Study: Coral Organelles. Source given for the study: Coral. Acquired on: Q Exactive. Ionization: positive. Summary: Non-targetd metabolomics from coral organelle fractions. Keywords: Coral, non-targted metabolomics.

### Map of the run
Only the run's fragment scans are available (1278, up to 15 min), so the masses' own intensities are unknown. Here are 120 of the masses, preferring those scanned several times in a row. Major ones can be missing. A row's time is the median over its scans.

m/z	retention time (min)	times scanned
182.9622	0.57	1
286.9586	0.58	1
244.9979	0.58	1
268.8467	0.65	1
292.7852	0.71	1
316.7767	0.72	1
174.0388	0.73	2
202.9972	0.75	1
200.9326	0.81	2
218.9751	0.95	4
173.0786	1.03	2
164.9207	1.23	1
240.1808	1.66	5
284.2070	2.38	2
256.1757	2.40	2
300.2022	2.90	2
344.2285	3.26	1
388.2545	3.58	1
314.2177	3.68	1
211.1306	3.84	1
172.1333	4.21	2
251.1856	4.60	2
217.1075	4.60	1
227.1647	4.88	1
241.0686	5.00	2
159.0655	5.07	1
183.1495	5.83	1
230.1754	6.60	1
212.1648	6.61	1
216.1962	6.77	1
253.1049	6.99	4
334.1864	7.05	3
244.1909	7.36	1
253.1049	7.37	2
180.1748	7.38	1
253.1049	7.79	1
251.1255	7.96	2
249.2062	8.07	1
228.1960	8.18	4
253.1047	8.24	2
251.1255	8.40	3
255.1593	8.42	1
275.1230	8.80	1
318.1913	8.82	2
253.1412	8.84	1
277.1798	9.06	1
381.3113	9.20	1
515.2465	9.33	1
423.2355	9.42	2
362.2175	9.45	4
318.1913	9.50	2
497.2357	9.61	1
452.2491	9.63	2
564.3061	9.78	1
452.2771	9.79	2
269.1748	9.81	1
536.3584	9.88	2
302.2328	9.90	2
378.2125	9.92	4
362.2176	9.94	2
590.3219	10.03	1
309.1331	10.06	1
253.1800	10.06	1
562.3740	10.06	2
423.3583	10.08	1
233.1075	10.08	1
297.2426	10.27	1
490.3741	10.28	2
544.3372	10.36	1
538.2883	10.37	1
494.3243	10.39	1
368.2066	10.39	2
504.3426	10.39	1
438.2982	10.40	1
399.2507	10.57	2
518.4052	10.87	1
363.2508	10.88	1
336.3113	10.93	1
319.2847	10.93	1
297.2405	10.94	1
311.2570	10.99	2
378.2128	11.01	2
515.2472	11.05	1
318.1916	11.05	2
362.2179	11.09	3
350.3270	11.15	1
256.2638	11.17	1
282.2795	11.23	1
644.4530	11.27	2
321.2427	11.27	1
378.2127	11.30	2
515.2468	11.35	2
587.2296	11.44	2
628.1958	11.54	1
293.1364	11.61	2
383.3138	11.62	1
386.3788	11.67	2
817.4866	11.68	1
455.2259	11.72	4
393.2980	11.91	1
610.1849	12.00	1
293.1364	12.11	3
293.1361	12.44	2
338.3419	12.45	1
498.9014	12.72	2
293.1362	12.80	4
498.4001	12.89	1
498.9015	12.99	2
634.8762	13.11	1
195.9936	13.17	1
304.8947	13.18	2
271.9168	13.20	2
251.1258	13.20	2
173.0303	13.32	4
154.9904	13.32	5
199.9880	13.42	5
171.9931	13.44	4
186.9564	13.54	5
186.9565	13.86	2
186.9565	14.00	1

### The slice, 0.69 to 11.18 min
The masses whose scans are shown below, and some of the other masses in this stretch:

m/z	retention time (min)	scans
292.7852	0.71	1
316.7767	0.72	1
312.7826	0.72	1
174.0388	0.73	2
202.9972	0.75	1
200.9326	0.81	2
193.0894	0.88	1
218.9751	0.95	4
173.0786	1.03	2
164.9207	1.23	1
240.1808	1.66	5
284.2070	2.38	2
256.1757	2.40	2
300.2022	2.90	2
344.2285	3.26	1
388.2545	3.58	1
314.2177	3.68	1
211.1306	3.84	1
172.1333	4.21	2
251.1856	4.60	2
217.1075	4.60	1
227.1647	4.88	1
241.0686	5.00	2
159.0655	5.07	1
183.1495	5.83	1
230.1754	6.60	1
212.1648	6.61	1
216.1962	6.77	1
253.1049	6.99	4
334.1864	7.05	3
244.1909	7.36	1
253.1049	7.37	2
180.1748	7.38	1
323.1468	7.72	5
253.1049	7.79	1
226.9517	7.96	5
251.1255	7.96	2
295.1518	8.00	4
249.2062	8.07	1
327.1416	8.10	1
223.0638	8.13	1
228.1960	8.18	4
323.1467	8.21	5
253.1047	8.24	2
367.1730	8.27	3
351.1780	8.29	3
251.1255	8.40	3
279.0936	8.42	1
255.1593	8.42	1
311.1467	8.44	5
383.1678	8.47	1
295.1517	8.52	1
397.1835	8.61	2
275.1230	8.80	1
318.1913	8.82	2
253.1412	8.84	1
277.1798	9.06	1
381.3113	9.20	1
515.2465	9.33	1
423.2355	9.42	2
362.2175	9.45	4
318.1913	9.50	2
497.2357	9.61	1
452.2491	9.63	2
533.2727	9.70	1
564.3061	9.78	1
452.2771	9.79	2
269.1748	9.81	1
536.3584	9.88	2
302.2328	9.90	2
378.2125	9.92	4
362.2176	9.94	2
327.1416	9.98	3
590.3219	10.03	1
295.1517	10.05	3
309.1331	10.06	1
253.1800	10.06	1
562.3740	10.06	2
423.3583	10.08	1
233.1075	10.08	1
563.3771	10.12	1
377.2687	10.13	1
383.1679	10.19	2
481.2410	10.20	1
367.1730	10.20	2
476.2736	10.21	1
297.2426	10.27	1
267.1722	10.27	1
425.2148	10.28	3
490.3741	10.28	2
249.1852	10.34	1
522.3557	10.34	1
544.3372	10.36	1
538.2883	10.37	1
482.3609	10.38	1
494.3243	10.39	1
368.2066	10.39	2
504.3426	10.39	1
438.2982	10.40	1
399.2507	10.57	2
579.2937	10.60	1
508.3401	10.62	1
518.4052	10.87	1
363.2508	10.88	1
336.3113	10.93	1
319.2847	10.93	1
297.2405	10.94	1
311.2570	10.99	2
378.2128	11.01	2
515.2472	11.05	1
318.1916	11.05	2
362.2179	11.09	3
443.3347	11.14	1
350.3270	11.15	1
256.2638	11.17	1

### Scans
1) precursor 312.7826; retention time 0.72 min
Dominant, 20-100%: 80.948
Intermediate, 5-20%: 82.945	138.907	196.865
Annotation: Reads as inorganic or metal-containing ion.

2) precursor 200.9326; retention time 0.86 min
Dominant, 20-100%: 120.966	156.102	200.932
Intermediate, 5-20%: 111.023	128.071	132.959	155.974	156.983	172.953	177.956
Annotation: Reads as inorganic or metal-containing ion.

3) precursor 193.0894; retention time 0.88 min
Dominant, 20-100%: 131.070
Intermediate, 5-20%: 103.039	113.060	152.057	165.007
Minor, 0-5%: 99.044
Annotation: Ion C8H17O3S+, likely [M]+ of C8H17O3S; structure open.
Candidates for C8H17O3S [M]+, with the chance of each:
- COC(=O)CC(O)CC[S+](C)C (in silico): 0.14
- not listed: 0.86
Annotated peaks:
- 99.044 C5H7O2+
- 103.039 C4H7O3+ (C4H10S lost)
- 113.060 C6H9O2+
- 131.070 C6H11O3+ (C2H6S lost)

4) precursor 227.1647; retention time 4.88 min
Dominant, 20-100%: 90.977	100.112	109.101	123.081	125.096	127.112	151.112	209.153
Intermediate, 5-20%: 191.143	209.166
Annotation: Ion C13H23O3+, likely [M+H]+ of C13H22O3; structure open.
Annotated peaks:
- 109.101 C8H13+ (C5H10O3 lost)
- 125.096 C8H13O+ (C5H10O2 lost)
- 127.112 C8H15O+ (C5H8O2 lost)
- 151.112 C10H15O+ (C3H8O2 lost)
- 191.143 C13H19O+ (2 H2O lost)

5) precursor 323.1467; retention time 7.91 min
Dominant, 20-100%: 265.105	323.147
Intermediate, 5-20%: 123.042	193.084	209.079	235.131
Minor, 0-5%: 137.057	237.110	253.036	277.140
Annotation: Ion C15H24NaO6+, likely [M+Na]+ of C15H24O6; structure open.
Annotated peaks:
- 137.057 C6H10NaO2+ (C9H14O4 lost)
- 193.084 C9H14NaO3+ (C6H10O3 lost)
- 209.079 C9H14NaO4+ (C6H10O2 lost)
- 235.131 C12H20NaO3+ (C3H4O3 lost)
- 237.110 C11H18NaO4+ (C4H6O2 lost)
- 265.105 C12H18NaO5+ (C3H6O lost)
- 277.140 C14H22NaO4+ (CH2O2 lost)
- 323.147 C15H24NaO6+ (precursor)

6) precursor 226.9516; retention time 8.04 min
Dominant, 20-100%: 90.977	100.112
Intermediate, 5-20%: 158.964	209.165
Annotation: Reads as salt cluster ion.

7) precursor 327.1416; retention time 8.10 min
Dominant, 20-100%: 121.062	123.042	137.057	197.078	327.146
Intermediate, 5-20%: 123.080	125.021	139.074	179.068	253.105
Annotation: Ranked ion formulas (unconfirmed): C14H24NaO7+ 0.31. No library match.

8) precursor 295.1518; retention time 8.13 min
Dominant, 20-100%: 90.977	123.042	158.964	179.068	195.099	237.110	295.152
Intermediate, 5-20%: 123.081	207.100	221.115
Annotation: Best ion formula, uncertain: C14H24NaO5+.
Annotated peaks:
- 179.068 C8H12NaO3+ (C6H12O2 lost)
- 195.099 C9H16NaO3+ (C5H8O2 lost)
- 207.100 C10H16NaO3+ (C4H8O2 lost)
- 221.115 C11H18NaO3+ (C3H6O2 lost)
- 237.110 C11H18NaO4+ (C3H6O lost)
- 295.152 C14H24NaO5+ (precursor)

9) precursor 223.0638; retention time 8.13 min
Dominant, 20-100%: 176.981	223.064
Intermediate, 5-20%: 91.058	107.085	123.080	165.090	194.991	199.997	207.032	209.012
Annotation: Fragments with one fitting formula: 107.085 C8H11+. No confident formula. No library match.

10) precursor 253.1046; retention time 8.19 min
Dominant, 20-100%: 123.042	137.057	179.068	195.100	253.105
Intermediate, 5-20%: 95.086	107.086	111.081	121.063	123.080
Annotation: Ion C11H18NaO5+, likely [M+Na]+ of C11H18O5; structure open.
Annotated peaks:
- 95.086 C7H11+ (C4H7NaO5 lost)
- 107.086 C8H11+ (C3H7NaO5 lost)
- 111.081 C7H11O+ (C4H7NaO4 lost)
- 121.063 C6H10NaO+ (C5H8O4 lost)
- 137.057 C6H10NaO2+ (C5H8O3 lost)
- 179.068 C8H12NaO3+ (C3H6O2 lost)
- 195.100 C9H16NaO3+ (C2H2O2 lost)
- 253.105 C11H18NaO5+ (precursor)

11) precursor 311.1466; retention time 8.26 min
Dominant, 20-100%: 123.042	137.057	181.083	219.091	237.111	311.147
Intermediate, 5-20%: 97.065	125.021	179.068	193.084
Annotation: Ion C14H24NaO6+, likely [M+Na]+ of C14H24O6; structure open.
Annotated peaks:
- 97.065 C6H9O+
- 125.021 C4H6NaO3+ (C10H18O3 lost)
- 137.057 C6H10NaO2+ (C8H14O4 lost)
- 179.068 C8H12NaO3+ (C6H12O3 lost)
- 181.083 C8H14NaO3+ (C6H10O3 lost)
- 193.084 C9H14NaO3+ (C5H10O3 lost)
- 237.111 C11H18NaO4+ (C3H6O2 lost)
- 311.147 C14H24NaO6+ (precursor)

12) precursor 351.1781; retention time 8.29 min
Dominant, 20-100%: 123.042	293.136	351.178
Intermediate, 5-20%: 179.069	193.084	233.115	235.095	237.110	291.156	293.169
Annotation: Ion C17H28NaO6+, likely [M+Na]+ of C17H28O6; structure open.
Annotated peaks:
- 179.069 C8H12NaO3+ (C9H16O3 lost)
- 193.084 C9H14NaO3+ (C8H14O3 lost)
- 233.115 C12H18NaO3+ (C5H10O3 lost)
- 235.095 C11H16NaO4+ (C6H12O2 lost)
- 237.110 C11H18NaO4+ (C6H10O2 lost)
- 291.156 C15H24NaO4+ (C2H4O2 lost)
- 293.136 C14H22NaO5+ (C3H6O lost)
- 351.178 C17H28NaO6+ (precursor)

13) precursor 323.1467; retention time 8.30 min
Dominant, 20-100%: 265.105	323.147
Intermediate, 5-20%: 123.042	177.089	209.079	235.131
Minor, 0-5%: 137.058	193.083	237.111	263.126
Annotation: Ion C15H24NaO6+, likely [M+Na]+ of C15H24O6; structure open.
Annotated peaks:
- 137.058 C6H10NaO2+ (C9H14O4 lost)
- 177.089 C9H14NaO2+ (C6H10O4 lost)
- 193.083 C9H14NaO3+ (C6H10O3 lost)
- 209.079 C9H14NaO4+ (C6H10O2 lost)
- 235.131 C12H20NaO3+ (C3H4O3 lost)
- 237.111 C11H18NaO4+ (C4H6O2 lost)
- 263.126 C13H20NaO4+ (C2H4O2 lost)
- 265.105 C12H18NaO5+ (C3H6O lost)
- 323.147 C15H24NaO6+ (precursor)

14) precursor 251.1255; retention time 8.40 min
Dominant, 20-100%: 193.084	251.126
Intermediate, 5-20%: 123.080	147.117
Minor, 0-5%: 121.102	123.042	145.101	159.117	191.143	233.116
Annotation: Ion C12H20NaO4+, likely [M+Na]+ of C12H20O4; structure open.
Annotated peaks:
- 121.102 C9H13+ (C3H7NaO4 lost)
- 145.101 C11H13+
- 147.117 C11H15+
- 159.117 C12H15+
- 193.084 C9H14NaO3+ (C3H6O lost)
- 233.116 C12H18NaO3+ (H2O lost)
- 251.126 C12H20NaO4+ (precursor)

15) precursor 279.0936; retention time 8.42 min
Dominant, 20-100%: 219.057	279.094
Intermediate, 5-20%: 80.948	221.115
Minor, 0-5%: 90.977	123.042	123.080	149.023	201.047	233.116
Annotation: Composition C18H16OP+; not identified further.

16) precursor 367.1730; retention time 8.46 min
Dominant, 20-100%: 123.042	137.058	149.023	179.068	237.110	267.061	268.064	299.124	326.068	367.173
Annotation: Ion C17H28NaO7+, likely [M+Na]+ of C17H28O7; structure open.
Annotated peaks:
- 137.058 C6H10NaO2+
- 149.023 C8H5O3+
- 179.068 C8H12NaO3+ (C9H16O4 lost)
- 237.110 C11H18NaO4+ (C6H10O3 lost)
- 367.173 C17H28NaO7+ (precursor)

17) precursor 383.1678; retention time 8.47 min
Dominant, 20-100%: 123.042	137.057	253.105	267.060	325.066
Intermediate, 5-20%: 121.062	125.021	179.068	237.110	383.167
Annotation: Ion C17H28NaO8+, likely [M+Na]+ of C17H28O8; structure open. A better scan would help confirm this.
Annotated peaks:
- 121.062 C6H10NaO+
- 125.021 C4H6NaO3+
- 137.057 C6H10NaO2+
- 179.068 C8H12NaO3+
- 237.110 C11H18NaO4+ (C6H10O4 lost)
- 253.105 C11H18NaO5+ (C6H10O3 lost)
- 383.167 C17H28NaO8+ (precursor)

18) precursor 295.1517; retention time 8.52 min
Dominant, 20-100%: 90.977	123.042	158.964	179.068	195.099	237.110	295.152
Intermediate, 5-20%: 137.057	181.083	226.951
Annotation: Best ion formula, uncertain: C14H24NaO5+.
Annotated peaks:
- 137.057 C6H10NaO2+ (C8H14O3 lost)
- 179.068 C8H12NaO3+ (C6H12O2 lost)
- 181.083 C8H14NaO3+ (C6H10O2 lost)
- 195.099 C9H16NaO3+ (C5H8O2 lost)
- 237.110 C11H18NaO4+ (C3H6O lost)
- 295.152 C14H24NaO5+ (precursor)

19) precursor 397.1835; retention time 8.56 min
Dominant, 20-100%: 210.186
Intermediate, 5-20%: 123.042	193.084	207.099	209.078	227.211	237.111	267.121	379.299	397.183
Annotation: Ion C18H30NaO8+, likely [M+Na]+ of C18H30O8; structure open. Much of the strong signal is not assigned to this ion.

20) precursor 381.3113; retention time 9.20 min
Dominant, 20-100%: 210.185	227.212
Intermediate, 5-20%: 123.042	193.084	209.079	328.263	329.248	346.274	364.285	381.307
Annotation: Best ion formula, uncertain: C22H41N2O3+. This spectrum alone may not be enough to confirm it.
Annotated peaks:
- 210.185 C13H24NO+ (C9H17NO2 lost)
- 227.212 C13H27N2O+ (C9H14O2 lost)
- 328.263 C22H34NO+ (2 H2O + NH3 lost)
- 346.274 C22H36NO2+ (H2O + NH3 lost)
- 364.285 C22H38NO3+ (NH3 lost)
- 381.307 C22H41N2O3+ (precursor)

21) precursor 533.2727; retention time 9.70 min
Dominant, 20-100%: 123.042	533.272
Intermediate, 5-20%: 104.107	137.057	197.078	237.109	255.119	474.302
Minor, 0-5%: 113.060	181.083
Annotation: Best ion formula, uncertain: C27H42NaO9+.
Annotated peaks:
- 113.060 C6H9O2+
- 137.057 C6H10NaO2+
- 181.083 C8H14NaO3+
- 197.078 C8H14NaO4+
- 533.272 C27H42NaO9+ (precursor)

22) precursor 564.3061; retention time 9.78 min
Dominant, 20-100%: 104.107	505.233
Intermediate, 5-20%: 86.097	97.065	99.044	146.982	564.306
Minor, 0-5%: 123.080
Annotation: A weak lead: LPC 20:5, C28H48NO7P, [M+Na]+.
Annotated peaks:
- 86.097 C5H12N+
- 97.065 C6H9O+
- 99.044 C5H7O2+
- 104.107 C5H14NO+
- 146.982 C2H5NaO4P+
- 505.233 C25H39NaO7P+ (C3H9N lost)
- 564.306 C28H48NNaO7P+ (precursor)

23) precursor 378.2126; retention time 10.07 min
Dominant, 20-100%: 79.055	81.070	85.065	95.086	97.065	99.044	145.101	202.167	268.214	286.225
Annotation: Best ion formula, uncertain: C17H32NO8+. A better scan would help confirm this.
Annotated peaks:
- 79.055 C6H7+
- 81.070 C6H9+
- 85.065 C5H9O+
- 95.086 C7H11+
- 97.065 C6H9O+
- 99.044 C5H7O2+
- 145.101 C11H13+

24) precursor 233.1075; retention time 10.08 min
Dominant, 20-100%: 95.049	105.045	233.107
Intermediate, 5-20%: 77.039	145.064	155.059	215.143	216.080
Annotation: Ion C16H13N2+, likely [M+H]+ of C16H12N2; structure open.

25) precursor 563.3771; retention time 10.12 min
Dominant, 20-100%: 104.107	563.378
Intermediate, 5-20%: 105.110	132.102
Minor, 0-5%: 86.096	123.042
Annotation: Tentatively LDGCC 22:6, CCC=CCC=CCC=CCC=CCC=CCC=CCCC(=O)OCC(O)COC(OCC[N+](C)(C)C)C(=O)[O-] or a related isomer (C32H51NO7, [M+H]+). The selected precursor is its M+1 isotope peak.

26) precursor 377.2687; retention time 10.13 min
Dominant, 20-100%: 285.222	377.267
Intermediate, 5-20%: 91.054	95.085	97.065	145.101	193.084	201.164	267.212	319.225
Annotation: A weak lead: MG 20:5, C23H36O4, [M+H]+.
Annotated peaks:
- 91.054 C7H7+
- 95.085 C7H11+
- 97.065 C6H9O+
- 145.101 C11H13+
- 201.164 C15H21+ (C8H16O4 lost)
- 267.212 C20H27+
- 285.222 C20H29O+ (C3H8O3 lost)
- 377.267 C23H37O4+ (precursor)

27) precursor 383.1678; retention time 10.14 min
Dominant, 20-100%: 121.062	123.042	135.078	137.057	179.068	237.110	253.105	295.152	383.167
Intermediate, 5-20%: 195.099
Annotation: Ion C17H28NaO8+, likely [M+Na]+ of C17H28O8; structure open.
Annotated peaks:
- 121.062 C6H10NaO+
- 135.078 C7H12NaO+
- 137.057 C6H10NaO2+
- 179.068 C8H12NaO3+
- 195.099 C9H16NaO3+ (C8H12O5 lost)
- 237.110 C11H18NaO4+ (C6H10O4 lost)
- 253.105 C11H18NaO5+ (C6H10O3 lost)
- 295.152 C14H24NaO5+ (C3H4O3 lost)
- 383.167 C17H28NaO8+ (precursor)

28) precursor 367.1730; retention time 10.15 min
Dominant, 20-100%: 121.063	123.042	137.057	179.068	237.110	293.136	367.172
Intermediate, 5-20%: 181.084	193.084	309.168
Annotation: Ion C17H28NaO7+, likely [M+Na]+ of C17H28O7; structure open.
Annotated peaks:
- 121.063 C6H10NaO+
- 137.057 C6H10NaO2+
- 179.068 C8H12NaO3+ (C9H16O4 lost)
- 181.084 C8H14NaO3+ (C9H14O4 lost)
- 193.084 C9H14NaO3+ (C8H14O4 lost)
- 237.110 C11H18NaO4+ (C6H10O3 lost)
- 293.136 C14H22NaO5+ (C3H6O2 lost)
- 309.168 C15H26NaO5+ (C2H2O2 lost)
- 367.172 C17H28NaO7+ (precursor)

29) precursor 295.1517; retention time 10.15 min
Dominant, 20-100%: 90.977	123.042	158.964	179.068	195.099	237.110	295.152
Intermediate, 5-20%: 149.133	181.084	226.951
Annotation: Best ion formula, uncertain: C14H24NaO5+.
Annotated peaks:
- 149.133 C11H17+ (C3H7NaO5 lost)
- 179.068 C8H12NaO3+ (C6H12O2 lost)
- 181.084 C8H14NaO3+ (C6H10O2 lost)
- 195.099 C9H16NaO3+ (C5H8O2 lost)
- 237.110 C11H18NaO4+ (C3H6O lost)
- 295.152 C14H24NaO5+ (precursor)

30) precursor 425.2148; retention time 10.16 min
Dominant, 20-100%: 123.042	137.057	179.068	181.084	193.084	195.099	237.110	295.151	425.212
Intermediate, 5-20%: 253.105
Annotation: Ranked ion formulas (unconfirmed): C20H34NaO8+ 0.28. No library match.

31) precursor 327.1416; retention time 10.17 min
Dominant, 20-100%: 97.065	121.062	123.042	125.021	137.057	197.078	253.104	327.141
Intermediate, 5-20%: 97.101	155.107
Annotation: Ion C14H24NaO7+, likely [M+Na]+ of C14H24O7; structure open.
Annotated peaks:
- 97.065 C6H9O+
- 97.101 C7H13+
- 121.062 C6H10NaO+
- 125.021 C4H6NaO3+
- 137.057 C6H10NaO2+ (C8H14O5 lost)
- 155.107 C9H15O2+ (C5H9NaO5 lost)
- 197.078 C8H14NaO4+ (C6H10O3 lost)
- 253.104 C11H18NaO5+ (C3H6O2 lost)
- 327.141 C14H24NaO7+ (precursor)

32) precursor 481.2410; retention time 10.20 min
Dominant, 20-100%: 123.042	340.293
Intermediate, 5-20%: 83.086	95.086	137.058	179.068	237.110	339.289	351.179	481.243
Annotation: Best ion formula, uncertain: C23H38NaO9+. A better scan would help confirm this. Much of the strong signal is not assigned to this ion.

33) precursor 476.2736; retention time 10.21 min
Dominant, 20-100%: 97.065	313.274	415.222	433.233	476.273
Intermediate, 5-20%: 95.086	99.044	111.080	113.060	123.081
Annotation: A weak lead: LPE 16:0, C21H44NO7P, [M+Na]+. A better scan would help confirm this.
Annotated peaks:
- 95.086 C7H11+
- 97.065 C6H9O+
- 99.044 C5H7O2+
- 111.080 C7H11O+
- 113.060 C6H9O2+
- 313.274 C19H37O3+ (C2H7NNaO4P lost)
- 415.222 C19H37NaO6P+ (C2H7NO lost)
- 433.233 C19H39NaO7P+ (C2H5N lost)
- 476.273 C21H44NNaO7P+ (precursor)

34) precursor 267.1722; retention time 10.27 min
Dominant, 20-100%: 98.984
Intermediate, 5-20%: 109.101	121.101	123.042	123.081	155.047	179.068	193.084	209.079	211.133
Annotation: Ion C12H28O4P+, likely [M+H]+ of C12H27O4P; structure open.
Annotated peaks:
- 98.984 H4O4P+ (C12H24 lost)
- 109.101 C8H13+
- 121.101 C9H13+
- 155.047 C4H12O4P+ (C8H16 lost)

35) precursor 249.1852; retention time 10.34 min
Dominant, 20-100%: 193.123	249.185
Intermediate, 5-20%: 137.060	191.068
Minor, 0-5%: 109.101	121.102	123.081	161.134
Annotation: Likely 3',5'-Bis(tert-butyl)-4'-hydroxyacetophenone, CC(=O)c1cc(C(C)(C)C)c(O)c(C(C)(C)C)c1 (C16H24O2, [M+H]+).
Candidates for C16H24O2 [M+H]+, with the chance of each:
- 3',5'-Bis(tert-butyl)-4'-hydroxyacetophenone, CC(=O)c1cc(C(C)(C)C)c(O)c(C(C)(C)C)c1: 0.82
- 1-(3,5-dibutyl-4-hydroxyphenyl)ethanone, CCCCc1cc(C(C)=O)cc(CCCC)c1O: 0.04
- not listed: 0.14
Annotated peaks:
- 109.101 C8H13+ (C8H12O2 lost)
- 121.102 C9H13+ (C7H12O2 lost)
- 137.060 C8H9O2+ (C8H16 lost)
- 161.134 C12H17+ (C4H8O2 lost)
- 193.123 C12H17O2+ from *c1cc(C(C)=O)cc(C(C)(C)C)c1O
- 249.185 C16H25O2+ (precursor)

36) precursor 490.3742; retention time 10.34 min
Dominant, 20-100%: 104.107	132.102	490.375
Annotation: [M+H]+ of C26H51NO7; probably LDGCC 16:0, CCCCCCCCCCCCCCCC(=O)OCC(O)COC(OCC[N+](C)(C)C)C(=O)[O-] or a near isomer.
Annotated peaks:
- 104.107 C5H14NO+
- 132.102 C6H14NO2+
- 490.375 C26H52NO7+ (precursor)

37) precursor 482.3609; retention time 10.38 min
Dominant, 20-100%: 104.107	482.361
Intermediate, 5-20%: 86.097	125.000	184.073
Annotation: Probably LPC O-16:0, C24H52NO6P, as [M+H]+.
Annotated peaks:
- 86.097 C5H12N+
- 104.107 C5H14NO+
- 125.000 C2H6O4P+
- 184.073 C5H15NO4P+
- 482.361 C24H53NO6P+ (precursor)

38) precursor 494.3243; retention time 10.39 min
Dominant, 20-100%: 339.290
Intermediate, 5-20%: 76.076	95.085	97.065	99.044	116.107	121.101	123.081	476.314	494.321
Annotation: Ion C24H49NO7P+, likely [M+H]+ of C24H48NO7P; structure open. Class: Glycerophospholipids.
Candidates for C24H48NO7P [M+H]+, with the chance of each:
- CCCCCCCCC=CCCCCCCCC(=O)OCC(O)COP(=O)(O)OCCNC (in silico): 0.09
- CCCCCCCCC=CCCCCCCCC(=O)OC(CO)COP(=O)(O)OCCNC (in silico): 0.06
- not listed: 0.85
Annotated peaks:
- 76.076 C3H10NO+
- 95.085 C7H11+
- 97.065 C6H9O+
- 99.044 C5H7O2+
- 116.107 C6H14NO+
- 121.101 C9H13+
- 339.290 C21H39O3+ (C3H10NO4P lost)
- 476.314 C24H47NO6P+ (H2O lost)
- 494.321 C24H49NO7P+ (precursor)

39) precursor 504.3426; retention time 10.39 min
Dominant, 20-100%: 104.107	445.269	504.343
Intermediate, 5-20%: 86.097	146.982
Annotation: Comes out with scan 37, and the two masses fit one molecule, C24H52NO6P, as [M+H]+ there and [M+Na]+ here. A weak lead: LPC O-16:0, C24H52NO6P, [M+Na]+.
Annotated peaks:
- 86.097 C5H12N+
- 104.107 C5H14NO+
- 146.982 C2H5NaO4P+
- 445.269 C21H43NaO6P+ (C3H9N lost)
- 504.343 C24H52NNaO6P+ (precursor)

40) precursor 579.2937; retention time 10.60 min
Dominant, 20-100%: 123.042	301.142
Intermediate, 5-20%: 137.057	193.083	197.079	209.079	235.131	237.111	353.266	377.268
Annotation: Best ion formula, uncertain: C32H44NaO8+.
Annotated peaks:
- 137.057 C6H10NaO2+
- 197.079 C8H14NaO4+
- 209.079 C9H14NaO4+
- 235.131 C12H20NaO3+
- 237.111 C11H18NaO4+
- 301.142 C16H22NaO4+
- 377.268 C23H37O4+

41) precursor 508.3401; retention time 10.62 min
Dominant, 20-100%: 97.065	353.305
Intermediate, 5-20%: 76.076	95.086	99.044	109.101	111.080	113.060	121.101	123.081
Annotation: Ranked ion formulas (unconfirmed): C25H51NO7P+ 0.89. Top candidate: [M+H]+ of C25H50NO7P. Assuming C25H51NO7P+: assigned product ions: 353.305 C22H41O3+, 121.101 C9H13+, 113.060 C6H9O2+, 111.080 C7H11O+, 109.101 C8H13+, 99.044 C5H7O2+, 97.065 C6H9O+, 95.086 C7H11+, 76.076 C3H10NO+. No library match.

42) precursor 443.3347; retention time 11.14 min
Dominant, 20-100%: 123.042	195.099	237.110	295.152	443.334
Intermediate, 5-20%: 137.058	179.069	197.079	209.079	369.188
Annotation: Best ion formula, uncertain: C23H48NaO6+. This ion alone may not settle the call.

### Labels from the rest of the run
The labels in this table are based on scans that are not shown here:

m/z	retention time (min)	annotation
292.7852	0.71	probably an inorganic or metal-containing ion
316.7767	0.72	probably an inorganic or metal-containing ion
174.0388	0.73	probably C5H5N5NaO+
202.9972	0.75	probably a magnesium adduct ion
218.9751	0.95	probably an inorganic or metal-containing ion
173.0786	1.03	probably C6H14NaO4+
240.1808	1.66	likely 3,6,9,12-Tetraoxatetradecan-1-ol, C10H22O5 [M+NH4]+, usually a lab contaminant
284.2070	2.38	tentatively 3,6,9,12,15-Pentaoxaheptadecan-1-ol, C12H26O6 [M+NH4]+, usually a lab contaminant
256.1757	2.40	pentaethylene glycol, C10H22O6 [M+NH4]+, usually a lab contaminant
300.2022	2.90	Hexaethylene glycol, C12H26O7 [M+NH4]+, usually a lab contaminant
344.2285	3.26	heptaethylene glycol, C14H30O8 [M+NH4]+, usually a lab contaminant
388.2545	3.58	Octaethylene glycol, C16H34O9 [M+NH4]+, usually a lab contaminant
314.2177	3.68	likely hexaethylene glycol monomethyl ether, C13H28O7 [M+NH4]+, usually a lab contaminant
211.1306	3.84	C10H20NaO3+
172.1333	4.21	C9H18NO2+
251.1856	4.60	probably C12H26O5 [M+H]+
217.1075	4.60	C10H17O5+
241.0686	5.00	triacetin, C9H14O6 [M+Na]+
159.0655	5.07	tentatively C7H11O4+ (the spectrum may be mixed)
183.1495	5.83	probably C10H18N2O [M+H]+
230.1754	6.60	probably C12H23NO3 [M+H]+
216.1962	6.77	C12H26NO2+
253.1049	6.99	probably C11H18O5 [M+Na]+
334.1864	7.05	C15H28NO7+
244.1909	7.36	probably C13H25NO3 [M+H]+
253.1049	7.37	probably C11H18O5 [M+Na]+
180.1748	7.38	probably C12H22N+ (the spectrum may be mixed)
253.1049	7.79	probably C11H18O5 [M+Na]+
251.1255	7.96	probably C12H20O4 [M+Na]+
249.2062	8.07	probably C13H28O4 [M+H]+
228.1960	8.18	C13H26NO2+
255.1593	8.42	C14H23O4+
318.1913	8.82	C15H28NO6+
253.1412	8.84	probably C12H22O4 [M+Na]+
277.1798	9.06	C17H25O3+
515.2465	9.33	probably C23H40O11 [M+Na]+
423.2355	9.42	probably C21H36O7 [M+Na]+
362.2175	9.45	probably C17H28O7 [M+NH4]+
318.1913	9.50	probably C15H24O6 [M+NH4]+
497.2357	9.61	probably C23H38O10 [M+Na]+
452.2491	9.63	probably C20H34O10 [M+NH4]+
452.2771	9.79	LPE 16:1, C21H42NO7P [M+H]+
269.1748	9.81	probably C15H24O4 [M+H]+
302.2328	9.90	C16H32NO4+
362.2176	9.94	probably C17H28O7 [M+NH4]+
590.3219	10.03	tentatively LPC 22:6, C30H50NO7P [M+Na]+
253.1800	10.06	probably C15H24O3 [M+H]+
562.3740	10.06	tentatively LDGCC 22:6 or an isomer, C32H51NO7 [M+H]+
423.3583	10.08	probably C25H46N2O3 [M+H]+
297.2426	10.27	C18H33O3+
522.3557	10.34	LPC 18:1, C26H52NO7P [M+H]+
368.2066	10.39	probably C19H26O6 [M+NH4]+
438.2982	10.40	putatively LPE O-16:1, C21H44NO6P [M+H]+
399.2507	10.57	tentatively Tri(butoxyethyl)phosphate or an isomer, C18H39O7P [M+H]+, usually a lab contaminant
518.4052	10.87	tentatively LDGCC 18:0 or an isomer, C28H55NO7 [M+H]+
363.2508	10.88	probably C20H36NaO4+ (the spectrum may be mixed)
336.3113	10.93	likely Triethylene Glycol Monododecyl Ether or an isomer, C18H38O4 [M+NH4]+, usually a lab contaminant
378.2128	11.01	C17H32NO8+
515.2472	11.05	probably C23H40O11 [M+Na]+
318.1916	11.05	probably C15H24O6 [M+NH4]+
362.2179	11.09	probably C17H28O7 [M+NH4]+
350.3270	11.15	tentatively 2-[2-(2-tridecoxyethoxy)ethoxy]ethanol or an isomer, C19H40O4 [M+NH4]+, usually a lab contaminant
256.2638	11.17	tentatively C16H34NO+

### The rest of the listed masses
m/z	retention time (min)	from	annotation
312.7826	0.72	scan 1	probably an inorganic or metal-containing ion
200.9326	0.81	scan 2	probably an inorganic or metal-containing ion
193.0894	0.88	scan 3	probably C8H17O3S [M]+
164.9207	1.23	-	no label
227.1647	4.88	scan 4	probably C13H22O3 [M+H]+
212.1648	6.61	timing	probably [M+H-H2O]+ of the molecule that gives 230.1754 (C12H23NO3)
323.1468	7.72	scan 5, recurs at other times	probably C15H24O6 [M+Na]+ (perhaps background, or a peak's tail)
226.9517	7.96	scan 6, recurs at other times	probably a salt cluster ion (perhaps background, or a peak's tail)
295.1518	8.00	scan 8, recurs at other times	tentatively C14H24NaO5+ (perhaps background, or a peak's tail)
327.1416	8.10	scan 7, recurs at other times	no label (perhaps background, or a peak's tail)
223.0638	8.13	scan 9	no label
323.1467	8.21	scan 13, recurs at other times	probably C15H24O6 [M+Na]+ (perhaps background, or a peak's tail)
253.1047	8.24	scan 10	probably C11H18O5 [M+Na]+
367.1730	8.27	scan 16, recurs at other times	probably C17H28O7 [M+Na]+ (perhaps background, or a peak's tail)
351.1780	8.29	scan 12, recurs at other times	probably C17H28O6 [M+Na]+ (perhaps background, or a peak's tail)
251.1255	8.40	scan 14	probably C12H20O4 [M+Na]+
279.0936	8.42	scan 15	probably C18H16OP+
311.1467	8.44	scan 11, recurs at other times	probably C14H24O6 [M+Na]+ (perhaps background, or a peak's tail)
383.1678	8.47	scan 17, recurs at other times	probably C17H28O8 [M+Na]+ (perhaps background, or a peak's tail)
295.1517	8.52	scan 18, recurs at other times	tentatively C14H24NaO5+ (perhaps background, or a peak's tail)
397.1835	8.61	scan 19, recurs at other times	probably C18H30O8 [M+Na]+ (the spectrum may be mixed) (perhaps background, or a peak's tail)
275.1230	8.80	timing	probably [M+2Na-H]+ of the molecule that gives 253.1412 (C12H22O4)
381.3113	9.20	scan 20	tentatively C22H41N2O3+
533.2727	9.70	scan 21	tentatively C27H42NaO9+
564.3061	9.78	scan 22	tentatively LPC 20:5, C28H48NO7P [M+Na]+
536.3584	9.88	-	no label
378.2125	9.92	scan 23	tentatively C17H32NO8+
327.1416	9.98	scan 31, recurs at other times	probably C14H24O7 [M+Na]+ (perhaps background, or a peak's tail)
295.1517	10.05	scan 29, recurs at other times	tentatively C14H24NaO5+ (perhaps background, or a peak's tail)
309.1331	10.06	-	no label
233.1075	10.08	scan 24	probably C16H12N2 [M+H]+
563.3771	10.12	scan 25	perhaps an isotope peak of C32H52NO7+
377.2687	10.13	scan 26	tentatively MG 20:5, C23H36O4 [M+H]+
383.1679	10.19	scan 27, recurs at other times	probably C17H28O8 [M+Na]+ (perhaps background, or a peak's tail)
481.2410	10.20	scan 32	tentatively C23H38NaO9+ (the spectrum may be mixed)
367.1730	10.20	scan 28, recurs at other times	probably C17H28O7 [M+Na]+ (perhaps background, or a peak's tail)
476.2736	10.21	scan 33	tentatively LPE 16:0, C21H44NO7P [M+Na]+
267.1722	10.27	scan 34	probably C12H27O4P [M+H]+
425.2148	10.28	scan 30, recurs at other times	no label (perhaps background, or a peak's tail)
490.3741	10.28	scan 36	likely LDGCC 16:0 or an isomer, C26H51NO7 [M+H]+
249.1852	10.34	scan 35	likely 3',5'-Bis(tert-butyl)-4'-hydroxyacetophenone, C16H24O2 [M+H]+, usually a lab contaminant
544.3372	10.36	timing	probably [M+Na]+ of the molecule that gives 522.3557 (LPC 18:1)
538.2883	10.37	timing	probably [M+2Na-H]+ of the molecule that gives 494.3243 (C24H48NO7P)
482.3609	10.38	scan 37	likely LPC O-16:0, C24H52NO6P [M+H]+
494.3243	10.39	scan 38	probably C24H48NO7P [M+H]+
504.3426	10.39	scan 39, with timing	probably [M+Na]+ of the molecule that gives 482.3609 (likely LPC O-16:0)
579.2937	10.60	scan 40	tentatively C32H44NaO8+
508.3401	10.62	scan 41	no label
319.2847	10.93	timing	probably [M+H]+ of the molecule that gives 336.3113 (likely Triethylene Glycol Monododecyl Ether or an isomer), usually a lab contaminant
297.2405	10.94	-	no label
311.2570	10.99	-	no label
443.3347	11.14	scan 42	tentatively C23H48NaO6+

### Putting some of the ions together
- At 6.60 min, 2 masses probably come from one molecule, C12H23NO3: 230.1754 [M+H]+ and 212.1648 [M+H-H2O]+.
- At 8.84 min, 2 masses probably come from one molecule, C12H22O4: 253.1412 [M+Na]+ and 275.1230 [M+2Na-H]+.
- At 10.34 min, 2 masses probably come from one molecule, LPC 18:1 (C26H52NO7P): 522.3557 [M+H]+ and 544.3372 [M+Na]+.
- At 10.38 min, 2 masses probably come from one molecule, likely LPC O-16:0 (C24H52NO6P): 482.3609 [M+H]+ and 504.3426 [M+Na]+.
- At 10.39 min, 2 masses probably come from one molecule, C24H48NO7P: 494.3243 [M+H]+ and 538.2883 [M+2Na-H]+.
- At 10.93 min, 2 masses probably come from one molecule, likely Triethylene Glycol Monododecyl Ether or an isomer (C18H38O4), usually a lab contaminant: 336.3113 [M+NH4]+ and 319.2847 [M+H]+.